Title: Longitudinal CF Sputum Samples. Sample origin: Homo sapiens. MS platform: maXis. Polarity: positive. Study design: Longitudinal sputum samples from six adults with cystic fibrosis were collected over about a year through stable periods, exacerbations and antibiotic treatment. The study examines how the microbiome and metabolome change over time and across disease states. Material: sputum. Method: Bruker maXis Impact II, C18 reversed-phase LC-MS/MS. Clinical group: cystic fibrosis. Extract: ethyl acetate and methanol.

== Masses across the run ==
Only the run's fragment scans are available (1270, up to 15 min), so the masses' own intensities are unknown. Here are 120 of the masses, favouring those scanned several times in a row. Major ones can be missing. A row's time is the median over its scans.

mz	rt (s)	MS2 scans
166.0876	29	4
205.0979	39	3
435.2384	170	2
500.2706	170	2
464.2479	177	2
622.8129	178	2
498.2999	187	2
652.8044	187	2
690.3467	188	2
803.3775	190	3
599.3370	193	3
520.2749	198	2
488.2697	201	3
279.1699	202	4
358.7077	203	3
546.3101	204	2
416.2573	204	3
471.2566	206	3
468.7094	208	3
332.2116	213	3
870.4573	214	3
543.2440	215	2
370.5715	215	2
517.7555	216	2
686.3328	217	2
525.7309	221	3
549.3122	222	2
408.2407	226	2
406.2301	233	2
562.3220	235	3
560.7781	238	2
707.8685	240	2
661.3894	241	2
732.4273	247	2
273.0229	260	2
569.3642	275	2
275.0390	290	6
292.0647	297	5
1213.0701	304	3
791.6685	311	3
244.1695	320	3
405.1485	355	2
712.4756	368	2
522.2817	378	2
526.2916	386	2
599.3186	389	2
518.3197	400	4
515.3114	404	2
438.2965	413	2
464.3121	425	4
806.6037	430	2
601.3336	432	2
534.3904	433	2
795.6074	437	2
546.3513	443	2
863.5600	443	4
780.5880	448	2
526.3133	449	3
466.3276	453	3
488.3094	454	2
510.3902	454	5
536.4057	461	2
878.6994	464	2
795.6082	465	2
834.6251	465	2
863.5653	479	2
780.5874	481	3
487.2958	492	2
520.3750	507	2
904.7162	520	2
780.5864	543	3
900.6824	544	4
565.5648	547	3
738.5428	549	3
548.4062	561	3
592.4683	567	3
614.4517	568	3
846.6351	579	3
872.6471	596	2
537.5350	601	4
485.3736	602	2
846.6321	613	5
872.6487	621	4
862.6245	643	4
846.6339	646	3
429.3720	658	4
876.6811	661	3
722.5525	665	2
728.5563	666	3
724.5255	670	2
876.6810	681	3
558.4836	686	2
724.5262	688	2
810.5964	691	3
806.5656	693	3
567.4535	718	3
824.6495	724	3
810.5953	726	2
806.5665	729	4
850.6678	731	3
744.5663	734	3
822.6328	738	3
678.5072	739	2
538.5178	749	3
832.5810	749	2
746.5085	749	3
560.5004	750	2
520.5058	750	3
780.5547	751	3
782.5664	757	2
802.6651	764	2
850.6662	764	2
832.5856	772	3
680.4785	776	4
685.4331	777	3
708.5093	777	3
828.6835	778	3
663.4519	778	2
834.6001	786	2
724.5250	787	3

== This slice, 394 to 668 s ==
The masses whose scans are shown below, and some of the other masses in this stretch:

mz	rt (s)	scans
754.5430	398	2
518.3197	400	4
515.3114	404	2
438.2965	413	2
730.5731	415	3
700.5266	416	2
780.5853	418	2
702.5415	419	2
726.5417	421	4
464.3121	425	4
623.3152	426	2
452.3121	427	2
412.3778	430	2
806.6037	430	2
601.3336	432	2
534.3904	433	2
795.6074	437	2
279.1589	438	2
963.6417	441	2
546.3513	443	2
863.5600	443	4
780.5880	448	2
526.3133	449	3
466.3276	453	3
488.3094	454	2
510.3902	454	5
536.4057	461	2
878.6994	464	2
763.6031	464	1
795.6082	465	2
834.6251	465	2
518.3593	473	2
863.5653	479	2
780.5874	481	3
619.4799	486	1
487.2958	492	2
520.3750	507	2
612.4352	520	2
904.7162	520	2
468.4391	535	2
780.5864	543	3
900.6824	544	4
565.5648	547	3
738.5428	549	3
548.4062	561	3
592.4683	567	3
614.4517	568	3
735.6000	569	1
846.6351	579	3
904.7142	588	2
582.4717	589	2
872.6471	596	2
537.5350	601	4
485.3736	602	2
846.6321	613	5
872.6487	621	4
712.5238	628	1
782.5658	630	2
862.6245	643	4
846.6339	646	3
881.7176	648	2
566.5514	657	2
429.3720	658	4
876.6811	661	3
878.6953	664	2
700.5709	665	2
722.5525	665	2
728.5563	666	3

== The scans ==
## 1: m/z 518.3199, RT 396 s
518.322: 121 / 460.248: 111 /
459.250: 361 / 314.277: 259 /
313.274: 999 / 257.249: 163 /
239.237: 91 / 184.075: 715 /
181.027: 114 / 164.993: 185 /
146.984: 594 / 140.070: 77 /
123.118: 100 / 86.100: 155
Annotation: A weak lead: LPC 16:0, C24H50NO7P, [M+Na]+. This scan alone may not settle the call. Estimated probability 0.69.
Peak assignments:
- m/z 146.984 C4H4O4P+
- m/z 164.993 C2H7NaO5P+
- m/z 239.237 C16H31O+
- m/z 313.274 C19H37O3+
- m/z 459.250 C21H41NaO7P+ (loss of C3H9N)

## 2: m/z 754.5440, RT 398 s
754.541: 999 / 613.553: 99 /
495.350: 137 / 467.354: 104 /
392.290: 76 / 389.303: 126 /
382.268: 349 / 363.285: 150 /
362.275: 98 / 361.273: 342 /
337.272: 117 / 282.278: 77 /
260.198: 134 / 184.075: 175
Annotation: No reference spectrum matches. Formula: undetermined.

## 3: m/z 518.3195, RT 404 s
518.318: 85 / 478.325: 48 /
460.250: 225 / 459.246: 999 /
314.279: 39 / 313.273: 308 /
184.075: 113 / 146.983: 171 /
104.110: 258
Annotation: The ion is C24H50NNaO7P+. This scan alone may not settle the call.

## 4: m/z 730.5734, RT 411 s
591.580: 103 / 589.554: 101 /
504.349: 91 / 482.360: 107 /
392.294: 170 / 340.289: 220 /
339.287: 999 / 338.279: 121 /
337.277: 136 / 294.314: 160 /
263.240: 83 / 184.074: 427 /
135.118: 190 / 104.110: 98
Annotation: The ion is C41H81NO7P+.

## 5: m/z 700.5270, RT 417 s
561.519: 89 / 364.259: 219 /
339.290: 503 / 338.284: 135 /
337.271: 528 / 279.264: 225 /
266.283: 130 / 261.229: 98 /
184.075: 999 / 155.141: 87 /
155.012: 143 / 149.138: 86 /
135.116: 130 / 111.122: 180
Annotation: Best ion formula, uncertain: C39H75NO7P+. Estimated probability 0.80. Likely class: Glycerophospholipids.
Peak assignments:
- m/z 184.075 C12H10NO+
- m/z 338.284 C24H36N+
- m/z 339.290 C21H39O3+

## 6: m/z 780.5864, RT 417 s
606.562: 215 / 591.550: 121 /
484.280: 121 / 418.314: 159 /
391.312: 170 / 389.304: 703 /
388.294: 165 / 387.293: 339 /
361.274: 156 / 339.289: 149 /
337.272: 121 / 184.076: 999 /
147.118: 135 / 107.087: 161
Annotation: Best ion formula, uncertain: C45H83NO7P+. Estimated probability 0.75. Likely class: Glycerophospholipids.
Peak assignments:
- m/z 147.118 C11H15+
- m/z 184.076 C12H10NO+
- m/z 339.289 C21H39O3+
- m/z 361.274 C23H37O3+
- m/z 387.293 C28H37N+•
- m/z 389.304 C25H41O3+
- m/z 606.562 C42H72NO+

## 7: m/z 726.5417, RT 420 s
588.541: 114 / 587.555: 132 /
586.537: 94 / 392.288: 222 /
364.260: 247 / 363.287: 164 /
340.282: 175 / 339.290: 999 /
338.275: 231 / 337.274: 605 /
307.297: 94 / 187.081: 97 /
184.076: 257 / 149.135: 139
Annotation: C41H77NO7P+; most likely C41H76NO7P as [M+H]+. No structure assigned. Estimated probability 0.83. Likely class: Glycerophospholipids.
Peak assignments:
- m/z 184.076 C12H10NO+
- m/z 337.274 C21H37O3+
- m/z 339.290 C21H39O3+
- m/z 364.260 C18H39NO4P+

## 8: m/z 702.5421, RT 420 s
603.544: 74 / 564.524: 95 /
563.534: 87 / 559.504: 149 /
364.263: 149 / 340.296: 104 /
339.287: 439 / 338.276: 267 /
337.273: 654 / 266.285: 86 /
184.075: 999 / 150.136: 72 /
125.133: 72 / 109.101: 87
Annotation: Best ion formula, uncertain: C39H77NO7P+. This scan alone may not settle the call.

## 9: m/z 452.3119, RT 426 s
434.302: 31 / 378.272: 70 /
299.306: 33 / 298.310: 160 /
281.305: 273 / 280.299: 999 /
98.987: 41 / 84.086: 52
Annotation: Best ion formula, uncertain: C22H47NO6P+. This scan alone may not settle the call. Estimated probability 0.87.
Peak assignments:
- m/z 280.299 C19H38N+ (loss of C3H9O6P)
- m/z 298.310 C19H40NO+ (loss of C3H7O5P)

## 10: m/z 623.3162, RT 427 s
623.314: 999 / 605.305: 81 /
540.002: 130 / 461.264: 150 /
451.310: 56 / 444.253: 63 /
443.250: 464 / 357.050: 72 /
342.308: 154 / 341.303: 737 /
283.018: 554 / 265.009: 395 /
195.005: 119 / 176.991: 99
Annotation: Best ion formula, uncertain: C27H53NaO12P+. This scan alone may not settle the call.

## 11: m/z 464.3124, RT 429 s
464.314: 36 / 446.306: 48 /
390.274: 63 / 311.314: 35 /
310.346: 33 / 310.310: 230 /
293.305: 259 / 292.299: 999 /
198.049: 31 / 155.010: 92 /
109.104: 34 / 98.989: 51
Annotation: The ion is C23H47NO6P+. This scan alone may not settle the call. Estimated probability 0.97.
Peak assignments:
- m/z 155.010 C3H8O5P+
- m/z 292.299 C20H38N+ (loss of C3H9O6P)
- m/z 310.310 C20H40NO+ (loss of C3H7O5P)
- m/z 464.314 C23H47NO6P+ precursor

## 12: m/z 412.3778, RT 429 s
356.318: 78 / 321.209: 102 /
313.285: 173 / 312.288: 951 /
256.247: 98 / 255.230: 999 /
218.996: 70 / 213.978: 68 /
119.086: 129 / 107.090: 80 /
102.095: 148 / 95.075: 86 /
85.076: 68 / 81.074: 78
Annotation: The ion is C25H50NO3+. This scan alone may not settle the call.

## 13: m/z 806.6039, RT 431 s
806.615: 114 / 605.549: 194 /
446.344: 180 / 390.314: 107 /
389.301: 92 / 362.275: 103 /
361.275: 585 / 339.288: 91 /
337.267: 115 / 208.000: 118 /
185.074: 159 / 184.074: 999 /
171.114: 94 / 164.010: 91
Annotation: Best ion formula, uncertain: C47H85NO7P+. Estimated probability 0.75. Likely class: Glycerophospholipids.
Peak assignments:
- m/z 184.074 C5H15NO4P+
- m/z 208.000 C5H7NO6P+
- m/z 361.275 C23H37O3+
- m/z 390.314 C21H45NO3P+
- m/z 605.549 C39H73O4+
- m/z 806.615 C47H85NO7P+ precursor

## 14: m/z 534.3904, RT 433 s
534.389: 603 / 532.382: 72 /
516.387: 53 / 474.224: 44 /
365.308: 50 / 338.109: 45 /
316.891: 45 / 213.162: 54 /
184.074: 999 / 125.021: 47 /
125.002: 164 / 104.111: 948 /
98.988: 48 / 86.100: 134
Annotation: C28H57NO6P+; most likely C28H56NO6P as [M+H]+. No structure assigned. Estimated probability 0.73. Likely class: Glycerophospholipids. This scan alone may not settle the call.
Peak assignments:
- m/z 184.074 C5H15NO4P+
- m/z 534.389 C28H57NO6P+ precursor

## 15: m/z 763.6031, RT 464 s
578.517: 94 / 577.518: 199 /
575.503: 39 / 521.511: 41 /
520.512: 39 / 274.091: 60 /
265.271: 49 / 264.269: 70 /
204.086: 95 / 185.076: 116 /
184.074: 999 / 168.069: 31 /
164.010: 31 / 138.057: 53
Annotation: A weak lead: PC 34:0, C42H84NO8P, [M+H]+. The selected precursor is its M+1 isotope peak. Estimated probability 0.62.

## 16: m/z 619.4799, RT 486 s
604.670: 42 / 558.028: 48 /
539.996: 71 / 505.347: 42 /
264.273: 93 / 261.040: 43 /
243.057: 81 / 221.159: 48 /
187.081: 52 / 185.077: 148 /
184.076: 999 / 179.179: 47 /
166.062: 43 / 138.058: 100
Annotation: C33H68N2O6P+; most likely C33H67N2O6P as [M+H]+. No structure assigned. Estimated probability 0.89. Likely class: Sphingolipids.
Peak assignments:
- m/z 184.076 C12H10NO+

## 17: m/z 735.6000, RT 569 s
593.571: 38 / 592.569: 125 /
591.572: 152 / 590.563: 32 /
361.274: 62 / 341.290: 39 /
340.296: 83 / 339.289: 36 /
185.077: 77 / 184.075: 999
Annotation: Likely the lipid PC O-32:1 (C40H80NO7P, [M+NH4]+). Estimated probability 0.75.
Peak assignments:
- m/z 184.075 C12H10NO+
- m/z 361.274 C23H37O3+
- m/z 592.569 C38H74NO3+

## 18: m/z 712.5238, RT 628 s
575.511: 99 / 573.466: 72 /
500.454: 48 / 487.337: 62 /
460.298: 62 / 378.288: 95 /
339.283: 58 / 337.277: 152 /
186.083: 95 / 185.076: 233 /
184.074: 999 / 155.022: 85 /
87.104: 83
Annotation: Best ion formula, uncertain: C38H76NNaO7P+. Another ion of the same compound would help confirm this. Estimated probability 0.69.
Peak assignments:
- m/z 337.277 C24H35N+•
- m/z 573.466 C33H66O5P+ (loss of C5H10NNaO2)

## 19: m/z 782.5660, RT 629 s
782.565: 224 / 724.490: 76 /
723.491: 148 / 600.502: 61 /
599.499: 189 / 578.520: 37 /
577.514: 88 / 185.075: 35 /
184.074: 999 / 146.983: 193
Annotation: The ion is C42H82NNaO8P+. Estimated probability 0.97. Likely class: Glycerophospholipids.
Peak assignments:
- m/z 146.983 C2H5NaO4P+
- m/z 599.499 C37H68NaO4+ (loss of C5H14NO4P)
- m/z 723.491 C39H73NaO8P+ (loss of C3H9N)
- m/z 724.490 C38H72NNaO8P+ (loss of C4H10)
- m/z 782.565 C42H82NNaO8P+ precursor

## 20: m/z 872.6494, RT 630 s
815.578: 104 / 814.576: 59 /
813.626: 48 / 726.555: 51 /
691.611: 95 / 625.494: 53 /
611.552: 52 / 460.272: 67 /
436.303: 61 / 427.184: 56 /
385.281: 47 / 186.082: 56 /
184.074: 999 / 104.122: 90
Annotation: [M+H]+ of PC O-44:8, C52H90NO7P (rule-based lipid annotation). Only the total of carbons and double bonds is known.
Peak assignments:
- m/z 184.074 C5H15NO4P+
- m/z 611.552 C38H76O3P+
- m/z 625.494 C37H70O5P+
- m/z 814.576 C48H81NO7P+ (loss of C4H10)

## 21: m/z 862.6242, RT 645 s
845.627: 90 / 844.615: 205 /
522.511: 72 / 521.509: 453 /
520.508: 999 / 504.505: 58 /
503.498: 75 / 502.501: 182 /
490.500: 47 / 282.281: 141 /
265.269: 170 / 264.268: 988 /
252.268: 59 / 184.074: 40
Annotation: Hex2Cer 18:1;O2/16:0, C46H87NO13, [M+H]+ (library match). (dihexosylceramide).
Peak assignments:
- m/z 264.268 C18H34N+
- m/z 490.500 C33H64NO+
- m/z 502.501 C34H64NO+
- m/z 520.508 C34H66NO2+
- m/z 844.615 C46H86NO12+ (loss of H2O)

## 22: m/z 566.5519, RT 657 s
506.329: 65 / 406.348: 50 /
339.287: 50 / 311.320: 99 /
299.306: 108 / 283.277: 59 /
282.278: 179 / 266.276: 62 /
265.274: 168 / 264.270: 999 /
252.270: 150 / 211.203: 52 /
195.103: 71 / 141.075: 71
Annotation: Cer 18:1;O2/18:0, C36H71NO3, [M+H]+; ceramide by its class-specific fragments.

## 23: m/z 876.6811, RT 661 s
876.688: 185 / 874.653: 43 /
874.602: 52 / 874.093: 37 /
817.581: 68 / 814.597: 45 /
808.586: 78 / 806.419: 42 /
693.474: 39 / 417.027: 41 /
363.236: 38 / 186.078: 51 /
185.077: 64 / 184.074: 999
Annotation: Level 3: PC O-44:6 | C52H94NO7P | [M+H]+.
Peak assignments:
- m/z 184.074 C5H15NO4P+
- m/z 876.688 C52H95NO7P+ precursor

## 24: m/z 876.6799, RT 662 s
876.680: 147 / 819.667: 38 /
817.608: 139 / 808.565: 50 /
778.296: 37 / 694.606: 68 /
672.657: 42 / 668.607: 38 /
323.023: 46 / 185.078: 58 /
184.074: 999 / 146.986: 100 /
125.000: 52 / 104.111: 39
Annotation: C52H95NO7P+; most likely C52H94NO7P as [M+H]+. No structure assigned. Estimated probability 1.00. Likely class: Glycerophospholipids.
Peak assignments:
- m/z 125.000 C2H6O4P+
- m/z 184.074 C5H15NO4P+
- m/z 817.608 C49H86O7P+ (loss of C3H9N)
- m/z 876.680 C52H95NO7P+ precursor

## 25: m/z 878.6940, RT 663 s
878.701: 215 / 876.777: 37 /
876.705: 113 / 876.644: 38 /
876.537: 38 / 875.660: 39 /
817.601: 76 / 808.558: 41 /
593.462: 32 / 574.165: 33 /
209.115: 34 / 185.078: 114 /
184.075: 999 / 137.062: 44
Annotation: ether phosphatidylcholine; PC O-44:5; C52H96NO7P; [M+H]+.

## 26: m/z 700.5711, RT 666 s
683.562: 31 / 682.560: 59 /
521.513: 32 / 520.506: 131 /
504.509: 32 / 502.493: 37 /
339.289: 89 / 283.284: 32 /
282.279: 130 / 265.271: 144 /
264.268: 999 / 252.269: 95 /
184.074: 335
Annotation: Fragments are those of a hexosylceramide. Mass fits HexCer 18:1;O2/16:0, C40H77NO8, as [M+H]+.
Peak assignments:
- m/z 252.269 C17H34N+
- m/z 264.268 C18H34N+
- m/z 282.279 C18H36NO+
- m/z 339.289 C21H39O3+
- m/z 682.560 C40H76NO7+ (loss of H2O)

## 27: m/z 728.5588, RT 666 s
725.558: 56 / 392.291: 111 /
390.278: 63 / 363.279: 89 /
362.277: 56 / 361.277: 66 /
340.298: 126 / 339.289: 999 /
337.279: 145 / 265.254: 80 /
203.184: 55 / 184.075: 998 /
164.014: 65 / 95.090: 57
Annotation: The ion is C41H79NO7P+. Estimated probability 0.99. Likely class: Glycerophospholipids.
Peak assignments:
- m/z 184.075 C12H10NO+
- m/z 265.254 C18H33O+
- m/z 339.289 C21H39O3+
- m/z 392.291 C20H43NO4P+

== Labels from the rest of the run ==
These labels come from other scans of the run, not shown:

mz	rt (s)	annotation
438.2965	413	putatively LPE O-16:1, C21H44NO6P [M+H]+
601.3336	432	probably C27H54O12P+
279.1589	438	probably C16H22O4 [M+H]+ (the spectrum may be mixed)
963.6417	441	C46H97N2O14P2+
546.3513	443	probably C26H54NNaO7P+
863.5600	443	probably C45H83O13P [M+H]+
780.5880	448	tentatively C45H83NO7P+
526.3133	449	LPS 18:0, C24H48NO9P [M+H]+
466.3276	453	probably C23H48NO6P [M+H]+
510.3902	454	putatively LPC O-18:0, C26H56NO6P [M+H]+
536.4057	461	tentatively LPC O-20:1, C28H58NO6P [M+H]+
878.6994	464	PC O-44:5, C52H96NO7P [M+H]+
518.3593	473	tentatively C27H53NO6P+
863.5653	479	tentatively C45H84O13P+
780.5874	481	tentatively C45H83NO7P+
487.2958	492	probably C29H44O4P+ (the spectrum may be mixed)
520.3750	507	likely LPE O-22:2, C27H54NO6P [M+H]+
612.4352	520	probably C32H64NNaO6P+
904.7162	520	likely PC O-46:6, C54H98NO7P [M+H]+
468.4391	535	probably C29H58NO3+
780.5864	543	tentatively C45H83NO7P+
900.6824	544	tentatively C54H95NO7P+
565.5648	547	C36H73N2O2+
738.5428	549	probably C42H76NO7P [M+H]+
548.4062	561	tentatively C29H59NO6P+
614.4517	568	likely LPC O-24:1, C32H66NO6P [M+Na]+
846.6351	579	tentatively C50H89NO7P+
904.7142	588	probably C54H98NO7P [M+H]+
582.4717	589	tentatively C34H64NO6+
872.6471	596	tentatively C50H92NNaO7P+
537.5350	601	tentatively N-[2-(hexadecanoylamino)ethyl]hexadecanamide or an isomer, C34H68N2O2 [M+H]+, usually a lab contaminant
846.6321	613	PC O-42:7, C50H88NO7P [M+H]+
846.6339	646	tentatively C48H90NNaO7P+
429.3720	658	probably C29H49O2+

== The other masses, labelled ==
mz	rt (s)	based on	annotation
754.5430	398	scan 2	no label
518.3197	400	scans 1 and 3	tentatively LPC 16:0, C24H50NO7P [M+Na]+
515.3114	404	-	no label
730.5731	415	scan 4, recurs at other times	probably C41H81NO7P+ (perhaps background, or a peak's tail)
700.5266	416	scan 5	tentatively C39H75NO7P+
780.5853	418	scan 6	tentatively C45H83NO7P+
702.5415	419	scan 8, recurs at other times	tentatively C39H77NO7P+ (perhaps background, or a peak's tail)
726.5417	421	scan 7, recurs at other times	probably C41H76NO7P [M+H]+ (perhaps background, or a peak's tail)
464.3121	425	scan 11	probably C23H47NO6P+
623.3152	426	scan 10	tentatively C27H53NaO12P+
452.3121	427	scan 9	tentatively C22H47NO6P+
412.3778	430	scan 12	probably C25H50NO3+
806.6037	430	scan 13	tentatively C47H85NO7P+
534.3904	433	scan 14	probably C28H56NO6P [M+H]+
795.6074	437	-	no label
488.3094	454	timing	probably [M+Na]+ of the molecule that gives 466.3276 (C23H48NO6P)
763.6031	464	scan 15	perhaps an isotope peak of C42H85NO8P+
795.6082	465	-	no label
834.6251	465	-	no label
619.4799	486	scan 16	probably C33H67N2O6P [M+H]+
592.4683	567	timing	probably [M+H]+ of the molecule that gives 614.4517 (likely LPC O-24:1)
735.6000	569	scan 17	likely PC O-32:1, C40H80NO7P [M+NH4]+
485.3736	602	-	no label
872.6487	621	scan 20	PC O-44:8, C52H90NO7P [M+H]+
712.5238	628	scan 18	tentatively C38H76NNaO7P+
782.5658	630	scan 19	C42H82NNaO8P+
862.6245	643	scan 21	putatively Hex2Cer 18:1;O2/16:0, C46H87NO13 [M+H]+
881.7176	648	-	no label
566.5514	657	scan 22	Cer 18:1;O2/18:0, C36H71NO3 [M+H]+
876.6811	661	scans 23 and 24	PC O-44:6, C52H94NO7P [M+H]+
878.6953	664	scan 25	PC O-44:5, C52H96NO7P [M+H]+
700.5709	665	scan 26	HexCer 18:1;O2/16:0, C40H77NO8 [M+H]+
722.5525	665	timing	probably [M+Na]+ of the molecule that gives 700.5709 (HexCer 18:1;O2/16:0)
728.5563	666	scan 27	C41H79NO7P+

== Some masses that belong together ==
- At 453 s, 2 masses probably come from one molecule, C23H48NO6P: 466.3276 [M+H]+ and 488.3094 [M+Na]+.
- At 568 s, 2 masses probably come from one molecule, likely LPC O-24:1 (C32H66NO6P): 614.4517 [M+Na]+ and 592.4683 [M+H]+.
- At 665 s, 2 masses probably come from one molecule, HexCer 18:1;O2/16:0 (C40H77NO8): 700.5709 [M+H]+ and 722.5525 [M+Na]+.